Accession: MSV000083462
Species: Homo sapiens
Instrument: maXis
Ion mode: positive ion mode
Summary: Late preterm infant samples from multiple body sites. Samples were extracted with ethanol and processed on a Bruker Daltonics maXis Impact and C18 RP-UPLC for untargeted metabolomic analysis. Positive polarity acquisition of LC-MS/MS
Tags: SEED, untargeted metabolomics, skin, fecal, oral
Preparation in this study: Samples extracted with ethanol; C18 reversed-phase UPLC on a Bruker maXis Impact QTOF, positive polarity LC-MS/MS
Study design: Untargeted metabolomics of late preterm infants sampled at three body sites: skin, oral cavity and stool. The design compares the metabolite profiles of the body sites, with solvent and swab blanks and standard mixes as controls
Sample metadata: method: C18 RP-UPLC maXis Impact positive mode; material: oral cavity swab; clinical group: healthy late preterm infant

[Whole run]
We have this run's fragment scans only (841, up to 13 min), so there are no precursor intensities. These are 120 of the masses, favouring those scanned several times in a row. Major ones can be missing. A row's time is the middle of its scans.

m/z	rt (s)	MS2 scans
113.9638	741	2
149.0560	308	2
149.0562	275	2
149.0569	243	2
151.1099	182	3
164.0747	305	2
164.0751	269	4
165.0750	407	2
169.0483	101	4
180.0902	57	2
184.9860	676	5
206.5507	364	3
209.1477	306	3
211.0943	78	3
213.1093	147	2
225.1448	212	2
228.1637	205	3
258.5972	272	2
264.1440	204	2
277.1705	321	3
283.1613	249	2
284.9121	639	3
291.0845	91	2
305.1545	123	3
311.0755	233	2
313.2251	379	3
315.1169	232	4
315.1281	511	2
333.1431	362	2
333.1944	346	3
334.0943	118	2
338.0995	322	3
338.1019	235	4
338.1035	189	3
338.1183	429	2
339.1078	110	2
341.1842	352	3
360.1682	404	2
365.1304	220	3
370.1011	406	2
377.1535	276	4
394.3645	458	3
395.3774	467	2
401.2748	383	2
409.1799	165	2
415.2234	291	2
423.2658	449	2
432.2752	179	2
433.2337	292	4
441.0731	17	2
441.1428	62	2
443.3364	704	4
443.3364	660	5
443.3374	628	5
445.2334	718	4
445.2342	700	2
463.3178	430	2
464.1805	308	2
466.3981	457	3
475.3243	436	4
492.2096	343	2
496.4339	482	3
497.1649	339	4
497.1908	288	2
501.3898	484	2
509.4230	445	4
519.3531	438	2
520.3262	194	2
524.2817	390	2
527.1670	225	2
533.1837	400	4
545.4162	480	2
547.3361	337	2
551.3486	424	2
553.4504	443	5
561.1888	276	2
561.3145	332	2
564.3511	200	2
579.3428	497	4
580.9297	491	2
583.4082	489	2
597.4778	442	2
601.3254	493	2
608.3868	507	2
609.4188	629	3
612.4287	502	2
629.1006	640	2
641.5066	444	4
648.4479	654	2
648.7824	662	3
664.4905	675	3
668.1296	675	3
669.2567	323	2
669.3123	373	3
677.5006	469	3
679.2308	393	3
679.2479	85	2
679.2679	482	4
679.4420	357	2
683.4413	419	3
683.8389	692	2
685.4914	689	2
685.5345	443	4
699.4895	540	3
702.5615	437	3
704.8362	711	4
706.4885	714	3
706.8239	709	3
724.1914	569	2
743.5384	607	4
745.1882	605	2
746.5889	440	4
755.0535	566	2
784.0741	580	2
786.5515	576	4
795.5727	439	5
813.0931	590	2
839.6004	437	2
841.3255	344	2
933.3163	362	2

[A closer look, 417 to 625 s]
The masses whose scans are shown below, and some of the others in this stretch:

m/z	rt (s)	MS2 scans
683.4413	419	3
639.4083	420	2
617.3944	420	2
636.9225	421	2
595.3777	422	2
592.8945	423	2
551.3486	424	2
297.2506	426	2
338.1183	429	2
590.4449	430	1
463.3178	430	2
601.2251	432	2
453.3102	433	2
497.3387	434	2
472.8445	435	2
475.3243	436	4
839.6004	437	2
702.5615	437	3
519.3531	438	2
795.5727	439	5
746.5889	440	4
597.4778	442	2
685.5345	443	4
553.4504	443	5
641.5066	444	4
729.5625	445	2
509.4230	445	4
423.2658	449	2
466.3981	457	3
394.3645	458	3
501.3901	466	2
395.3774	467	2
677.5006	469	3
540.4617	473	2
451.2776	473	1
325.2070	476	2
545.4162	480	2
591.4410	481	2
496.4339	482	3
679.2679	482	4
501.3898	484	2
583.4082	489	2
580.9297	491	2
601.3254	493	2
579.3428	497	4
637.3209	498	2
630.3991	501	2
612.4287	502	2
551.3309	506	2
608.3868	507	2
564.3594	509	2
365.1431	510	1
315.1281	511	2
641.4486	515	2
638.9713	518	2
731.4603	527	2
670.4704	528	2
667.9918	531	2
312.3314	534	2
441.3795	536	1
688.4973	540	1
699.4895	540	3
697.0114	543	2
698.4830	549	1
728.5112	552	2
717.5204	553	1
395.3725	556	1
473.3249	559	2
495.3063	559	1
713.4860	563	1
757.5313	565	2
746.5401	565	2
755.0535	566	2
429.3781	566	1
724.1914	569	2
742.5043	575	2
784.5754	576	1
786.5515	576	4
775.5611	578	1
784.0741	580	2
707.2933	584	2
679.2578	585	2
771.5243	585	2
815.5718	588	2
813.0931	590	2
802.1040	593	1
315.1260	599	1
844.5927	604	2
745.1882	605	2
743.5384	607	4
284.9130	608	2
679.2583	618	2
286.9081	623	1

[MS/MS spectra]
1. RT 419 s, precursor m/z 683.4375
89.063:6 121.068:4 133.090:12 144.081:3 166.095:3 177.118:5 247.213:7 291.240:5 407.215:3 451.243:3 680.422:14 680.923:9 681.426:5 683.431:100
Best ion formula, uncertain: C35H64NaO11+. This scan alone may not settle the call.

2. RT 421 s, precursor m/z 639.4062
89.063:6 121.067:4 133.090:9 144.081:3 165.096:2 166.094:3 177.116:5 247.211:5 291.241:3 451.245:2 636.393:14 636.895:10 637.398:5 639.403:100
Best ion formula, uncertain: C33H60NaO10+. This scan alone may not settle the call.

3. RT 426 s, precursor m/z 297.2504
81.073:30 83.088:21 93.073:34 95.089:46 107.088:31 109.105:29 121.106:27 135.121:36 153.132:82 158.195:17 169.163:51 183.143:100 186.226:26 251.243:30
Precursor loses CH2O2 to 251.243.

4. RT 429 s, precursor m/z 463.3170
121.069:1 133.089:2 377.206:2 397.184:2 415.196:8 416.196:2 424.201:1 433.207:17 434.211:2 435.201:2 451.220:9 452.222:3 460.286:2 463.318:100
Best ion formula, uncertain: C24H44N2NaO5+. Another ion of the same compound would help confirm this.

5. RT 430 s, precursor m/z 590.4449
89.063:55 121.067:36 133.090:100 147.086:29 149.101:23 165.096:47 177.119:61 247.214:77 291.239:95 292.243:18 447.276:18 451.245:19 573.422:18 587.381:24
Best ion formula, uncertain: C35H60NO6+. This spectrum alone may not be enough to confirm it.

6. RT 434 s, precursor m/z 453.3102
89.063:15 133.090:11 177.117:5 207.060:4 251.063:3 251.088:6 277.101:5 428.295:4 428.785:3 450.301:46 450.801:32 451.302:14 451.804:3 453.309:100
Best ion formula, uncertain: C22H45O9+. This spectrum alone may not be enough to confirm it. Some main peaks are unassigned, so the spectrum may be mixed.

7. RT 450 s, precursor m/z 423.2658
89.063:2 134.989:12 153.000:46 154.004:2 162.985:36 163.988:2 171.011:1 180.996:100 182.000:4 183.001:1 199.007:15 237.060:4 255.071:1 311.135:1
Candidate ion formulas, none certain: C23H39N2O3S+ 0.11.

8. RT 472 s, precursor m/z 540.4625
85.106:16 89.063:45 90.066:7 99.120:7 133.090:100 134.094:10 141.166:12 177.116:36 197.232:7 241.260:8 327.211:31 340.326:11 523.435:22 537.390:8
Best ion formula, uncertain: C32H62NO5+. This scan alone may not settle the call.
Peaks:
m/z 523.435 C32H59O5+
m/z 141.166 C10H21+

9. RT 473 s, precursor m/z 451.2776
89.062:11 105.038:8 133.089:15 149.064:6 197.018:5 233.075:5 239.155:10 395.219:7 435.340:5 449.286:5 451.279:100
Best ion formula, uncertain: C27H40NaO4+. Another ion of the same compound would help confirm this.

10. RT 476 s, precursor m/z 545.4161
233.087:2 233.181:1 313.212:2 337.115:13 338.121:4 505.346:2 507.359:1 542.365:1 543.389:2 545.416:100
Best ion formula, uncertain: C32H58NaO5+. Another ion of the same compound would help confirm this.

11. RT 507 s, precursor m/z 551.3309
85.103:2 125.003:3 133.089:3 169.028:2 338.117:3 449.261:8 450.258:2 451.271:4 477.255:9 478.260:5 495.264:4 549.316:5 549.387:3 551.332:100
C33H44FN2O4+; most likely C33H43FN2O4 as [M+H]+. No structure assigned. This scan alone may not settle the call.
Chance of each structure for C33H43FN2O4 [M+H]+:
Cc1nc2c(cc(C3CCC(C)(C)CC3)n2C)c(-c2cc(F)c3c(c2C)CCCO3)c1C(OC(C)(C)C)C(=O)O, p=27%
other, p=73%
Peaks:
m/z 551.332 C33H44FN2O4+ precursor
m/z 495.264 C29H36FN2O4+
m/z 477.255 C29H34FN2O3+
m/z 451.271 C31H35N2O+
m/z 450.258 C32H33FN+
m/z 338.117 C20H17FNO3+

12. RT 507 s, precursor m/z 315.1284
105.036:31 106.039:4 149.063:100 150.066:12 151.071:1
Candidate ion formulas, none certain: C16H19N4OS+ 0.31.

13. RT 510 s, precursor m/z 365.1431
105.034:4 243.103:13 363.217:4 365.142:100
Best ion formula, uncertain: C22H21O5+. May be an in-source fragment.
Peaks:
m/z 365.142 C22H21O5+ precursor
m/z 243.103 C15H15O3+
m/z 105.034 C7H5O+

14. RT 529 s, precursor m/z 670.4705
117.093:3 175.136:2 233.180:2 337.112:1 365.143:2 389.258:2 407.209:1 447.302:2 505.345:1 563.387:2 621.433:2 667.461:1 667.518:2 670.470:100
By mass alone: 117.093 C6H13O2+. Candidate ion formulas, none certain: C40H64NO7+ 0.15.

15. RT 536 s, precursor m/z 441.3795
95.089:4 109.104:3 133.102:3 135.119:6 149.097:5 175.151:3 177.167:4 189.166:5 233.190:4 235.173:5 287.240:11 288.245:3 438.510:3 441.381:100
No confident match or formula.

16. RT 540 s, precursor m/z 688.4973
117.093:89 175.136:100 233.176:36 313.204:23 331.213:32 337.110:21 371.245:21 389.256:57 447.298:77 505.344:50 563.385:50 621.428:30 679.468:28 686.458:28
Best ion formula, uncertain: C37H70NO10+. Another ion of the same compound would help confirm this.
Peaks:
m/z 563.385 C29H55O10+
m/z 447.298 C23H43O8+
m/z 389.256 C20H37O7+
m/z 371.245 C20H35O6+
m/z 331.213 C17H31O6+
m/z 233.176 C12H25O4+

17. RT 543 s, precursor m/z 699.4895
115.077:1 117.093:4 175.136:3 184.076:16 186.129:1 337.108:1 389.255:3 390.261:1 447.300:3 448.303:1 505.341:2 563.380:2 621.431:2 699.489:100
By mass alone: 117.093 C6H13O2+.

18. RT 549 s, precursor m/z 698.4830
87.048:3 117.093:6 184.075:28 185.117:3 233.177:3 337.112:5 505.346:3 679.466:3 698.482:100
A weak lead: PC 30:4, C38H68NO8P, [M+H]+. This scan alone may not settle the call.
Peaks:
m/z 698.482 C38H69NO8P+ precursor
m/z 505.346 C30H50O4P+
m/z 185.117 C10H17O3+
m/z 117.093 C6H13O2+

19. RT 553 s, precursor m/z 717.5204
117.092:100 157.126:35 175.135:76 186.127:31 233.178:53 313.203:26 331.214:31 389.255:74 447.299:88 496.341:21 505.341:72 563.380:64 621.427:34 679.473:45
Candidate ion formulas, none certain: C40H69N4O7+ 0.08.

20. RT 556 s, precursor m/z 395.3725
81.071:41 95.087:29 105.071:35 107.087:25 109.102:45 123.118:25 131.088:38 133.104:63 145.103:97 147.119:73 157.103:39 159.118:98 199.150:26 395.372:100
Best ion formula, uncertain: C29H47+. This scan alone may not settle the call.
Chance of each structure:
Ikshusterol, CCC(CCC(C)C1CCC2C3C(O)C=C4CC(O)CCC4(C)C3CCC12C)C(C)C as [M+H-2H2O]+, p=13%
Stigmast-4-ene-3,6-diol, CCC(CCC(C)C1CCC2C3CC(O)C4=CC(O)CCC4(C)C3CCC12C)C(C)C as [M+H-2H2O]+, p=3%
CCC(CCC(C)C1CCC2C3C=CC4=CC=CCC4(C)C3CCC12C)C(C)C as [M+H]+, p=3%
other, p=81%
Peaks:
m/z 395.372 C29H47+ precursor
m/z 199.150 C15H19+
m/z 159.118 C12H15+
m/z 157.103 C12H13+
m/z 147.119 C11H15+
m/z 145.103 C11H13+
m/z 131.088 C10H11+
m/z 123.118 C9H15+
m/z 109.102 C8H13+
m/z 107.087 C8H11+
m/z 105.071 C8H9+
m/z 95.087 C7H11+
m/z 81.071 C6H9+

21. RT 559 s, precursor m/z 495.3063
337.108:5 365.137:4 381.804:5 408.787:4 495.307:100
Best ion formula, uncertain: C29H45NaO3P+. Another ion of the same compound would help confirm this.

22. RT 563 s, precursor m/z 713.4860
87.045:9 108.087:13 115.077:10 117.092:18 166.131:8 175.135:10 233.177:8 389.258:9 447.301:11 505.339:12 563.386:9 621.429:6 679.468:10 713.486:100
By mass alone: 115.077 C6H11O2+, 87.045 C4H7O2+.

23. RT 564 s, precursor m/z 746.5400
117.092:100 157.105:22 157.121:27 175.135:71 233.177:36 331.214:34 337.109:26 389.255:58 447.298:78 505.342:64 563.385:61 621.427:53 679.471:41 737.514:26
Candidate ion formulas, none certain: C40H76NO11+ 0.24.

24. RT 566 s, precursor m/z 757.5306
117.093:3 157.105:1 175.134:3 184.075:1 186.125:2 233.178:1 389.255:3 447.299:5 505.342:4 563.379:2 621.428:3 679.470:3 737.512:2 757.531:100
Best ion formula, uncertain: C42H75N2NaO6P+. Another ion of the same compound would help confirm this.
Peaks:
m/z 757.531 C42H75N2NaO6P+ precursor
m/z 186.125 C11H17NNa+

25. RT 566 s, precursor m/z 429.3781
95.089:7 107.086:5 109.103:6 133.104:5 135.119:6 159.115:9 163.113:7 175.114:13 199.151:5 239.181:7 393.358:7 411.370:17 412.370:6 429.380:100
Precursor loses H2O to 411.370, 2 H2O to 393.358. By mass alone: 109.103 C8H13+.

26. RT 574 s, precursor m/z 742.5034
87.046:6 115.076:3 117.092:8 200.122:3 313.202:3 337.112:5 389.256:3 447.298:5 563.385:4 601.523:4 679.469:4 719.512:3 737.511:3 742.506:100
By mass alone: 87.046 C4H7O2+. Candidate ion formulas, none certain: C40H73NO9P+ 0.23.

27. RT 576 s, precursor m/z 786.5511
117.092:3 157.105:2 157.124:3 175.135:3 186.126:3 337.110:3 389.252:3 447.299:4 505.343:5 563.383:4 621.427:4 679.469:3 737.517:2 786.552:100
Probably PC O-36:6, C44H78NO7P, as [M+Na]+. Another ion of the same compound would help confirm this.
Peaks:
m/z 186.126 C11H17NNa+
m/z 175.135 C9H19O3+
m/z 157.124 C9H17O2+
m/z 117.092 C6H13O2+

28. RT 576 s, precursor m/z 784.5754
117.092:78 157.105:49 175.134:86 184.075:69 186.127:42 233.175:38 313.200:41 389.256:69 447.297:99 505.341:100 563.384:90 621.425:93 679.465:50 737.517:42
No confident match or formula.

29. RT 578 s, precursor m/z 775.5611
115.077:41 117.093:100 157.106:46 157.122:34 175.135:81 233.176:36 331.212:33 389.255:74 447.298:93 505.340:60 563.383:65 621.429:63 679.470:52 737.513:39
By mass alone: 117.093 C6H13O2+.

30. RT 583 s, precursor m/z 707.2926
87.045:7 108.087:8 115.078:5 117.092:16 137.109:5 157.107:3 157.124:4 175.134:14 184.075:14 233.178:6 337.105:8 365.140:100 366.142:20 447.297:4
By mass alone: 137.109 C8H13N2+, 87.045 C4H7O2+.

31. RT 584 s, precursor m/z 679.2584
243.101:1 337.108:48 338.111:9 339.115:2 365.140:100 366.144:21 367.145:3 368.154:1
Candidate ion formulas, none certain: C33H43O15+ 0.42; C31H44NaO15+ 0.08.

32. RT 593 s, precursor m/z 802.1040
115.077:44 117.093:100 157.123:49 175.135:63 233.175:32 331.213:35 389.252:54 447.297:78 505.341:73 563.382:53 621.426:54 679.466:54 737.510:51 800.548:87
By mass alone: 115.077 C6H11O2+.

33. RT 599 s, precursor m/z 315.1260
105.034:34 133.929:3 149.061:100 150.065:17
Likely Diethylene glycol dibenzoate, O=C(OCCOCCOC(=O)c1ccccc1)c1ccccc1 or a close isomer (C18H18O5, [M+H]+).
Chance of each structure for C18H18O5 [M+H]+:
Diethylene glycol dibenzoate, O=C(OCCOCCOC(=O)c1ccccc1)c1ccccc1, p=45%
other, p=55%
Peaks:
m/z 149.061 C9H9O2+
m/z 105.034 C7H5O+

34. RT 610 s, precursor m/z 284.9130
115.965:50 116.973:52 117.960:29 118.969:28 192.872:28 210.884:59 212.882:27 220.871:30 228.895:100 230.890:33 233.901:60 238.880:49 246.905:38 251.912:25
Reads as inorganic or metal-containing ion.

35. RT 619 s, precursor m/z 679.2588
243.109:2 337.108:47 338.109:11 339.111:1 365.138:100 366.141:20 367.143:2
Candidate ion formulas, none certain: C33H43O15+ 0.44; C31H44NaO15+ 0.11.

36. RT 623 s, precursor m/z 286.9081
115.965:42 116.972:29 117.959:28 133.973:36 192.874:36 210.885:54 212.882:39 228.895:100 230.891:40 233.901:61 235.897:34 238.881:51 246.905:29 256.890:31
Reads as inorganic or metal-containing ion.

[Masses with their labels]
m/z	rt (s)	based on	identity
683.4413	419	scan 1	tentatively C35H64NaO11+, in a PEG-type series, so probably a contaminant
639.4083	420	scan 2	tentatively C33H60NaO10+
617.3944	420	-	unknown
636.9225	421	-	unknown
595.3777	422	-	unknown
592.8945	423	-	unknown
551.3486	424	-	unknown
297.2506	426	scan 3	unknown
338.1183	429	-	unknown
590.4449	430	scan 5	tentatively C35H60NO6+
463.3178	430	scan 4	tentatively C24H44N2NaO5+
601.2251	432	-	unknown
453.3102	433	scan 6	tentatively C22H45O9+ (the spectrum may be mixed)
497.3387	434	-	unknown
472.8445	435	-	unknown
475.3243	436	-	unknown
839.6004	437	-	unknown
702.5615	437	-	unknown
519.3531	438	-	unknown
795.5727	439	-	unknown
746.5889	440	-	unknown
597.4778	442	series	probably a PEG-type polymer or detergent, in a series with steps of C2H4O
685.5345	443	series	probably a PEG-type polymer or detergent, in a series with steps of C2H4O
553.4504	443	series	probably a PEG-type polymer or detergent, in a series with steps of C2H4O
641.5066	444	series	probably a PEG-type polymer or detergent, in a series with steps of C2H4O
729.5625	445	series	probably a PEG-type polymer or detergent, in a series with steps of C2H4O
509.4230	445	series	probably a PEG-type polymer or detergent, in a series with steps of C2H4O
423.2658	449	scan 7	unknown
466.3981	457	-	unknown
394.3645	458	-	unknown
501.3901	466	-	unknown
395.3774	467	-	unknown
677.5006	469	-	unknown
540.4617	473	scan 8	tentatively C32H62NO5+
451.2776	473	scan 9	tentatively C27H40NaO4+
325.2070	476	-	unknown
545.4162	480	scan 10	tentatively C32H58NaO5+
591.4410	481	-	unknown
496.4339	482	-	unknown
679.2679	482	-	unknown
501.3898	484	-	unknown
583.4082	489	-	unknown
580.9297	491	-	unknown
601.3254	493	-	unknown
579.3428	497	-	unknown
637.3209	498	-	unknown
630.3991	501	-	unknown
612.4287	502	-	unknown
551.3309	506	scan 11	probably C33H43FN2O4 [M+H]+
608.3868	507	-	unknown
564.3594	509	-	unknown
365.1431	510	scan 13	tentatively C22H21O5+
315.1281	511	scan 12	unknown
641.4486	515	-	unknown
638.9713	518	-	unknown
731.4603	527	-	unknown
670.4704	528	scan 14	unknown
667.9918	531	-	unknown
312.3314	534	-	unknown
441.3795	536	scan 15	unknown
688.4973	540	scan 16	tentatively C37H70NO10+
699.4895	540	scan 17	unknown
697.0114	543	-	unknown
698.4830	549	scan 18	tentatively PC 30:4, C38H68NO8P [M+H]+
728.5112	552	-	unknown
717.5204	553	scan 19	unknown
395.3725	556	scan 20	tentatively C29H47+
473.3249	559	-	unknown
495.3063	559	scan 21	tentatively C29H45NaO3P+
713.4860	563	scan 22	unknown
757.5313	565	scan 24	tentatively C42H75N2NaO6P+
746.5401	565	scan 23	unknown
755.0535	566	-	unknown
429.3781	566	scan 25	unknown
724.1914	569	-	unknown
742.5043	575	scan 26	unknown
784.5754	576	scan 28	unknown
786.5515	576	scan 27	likely PC O-36:6, C44H78NO7P [M+Na]+
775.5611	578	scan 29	unknown
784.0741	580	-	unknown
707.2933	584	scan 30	unknown
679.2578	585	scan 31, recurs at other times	unknown (perhaps background, or a peak's tail)
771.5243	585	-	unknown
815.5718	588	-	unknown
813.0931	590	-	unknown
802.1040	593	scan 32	unknown
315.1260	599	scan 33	likely Diethylene glycol dibenzoate or an isomer, C18H18O5 [M+H]+, usually a lab contaminant
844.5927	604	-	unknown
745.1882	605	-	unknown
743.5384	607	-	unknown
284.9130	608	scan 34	probably an inorganic or metal-containing ion
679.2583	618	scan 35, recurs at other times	unknown (perhaps background, or a peak's tail)
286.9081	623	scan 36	probably an inorganic or metal-containing ion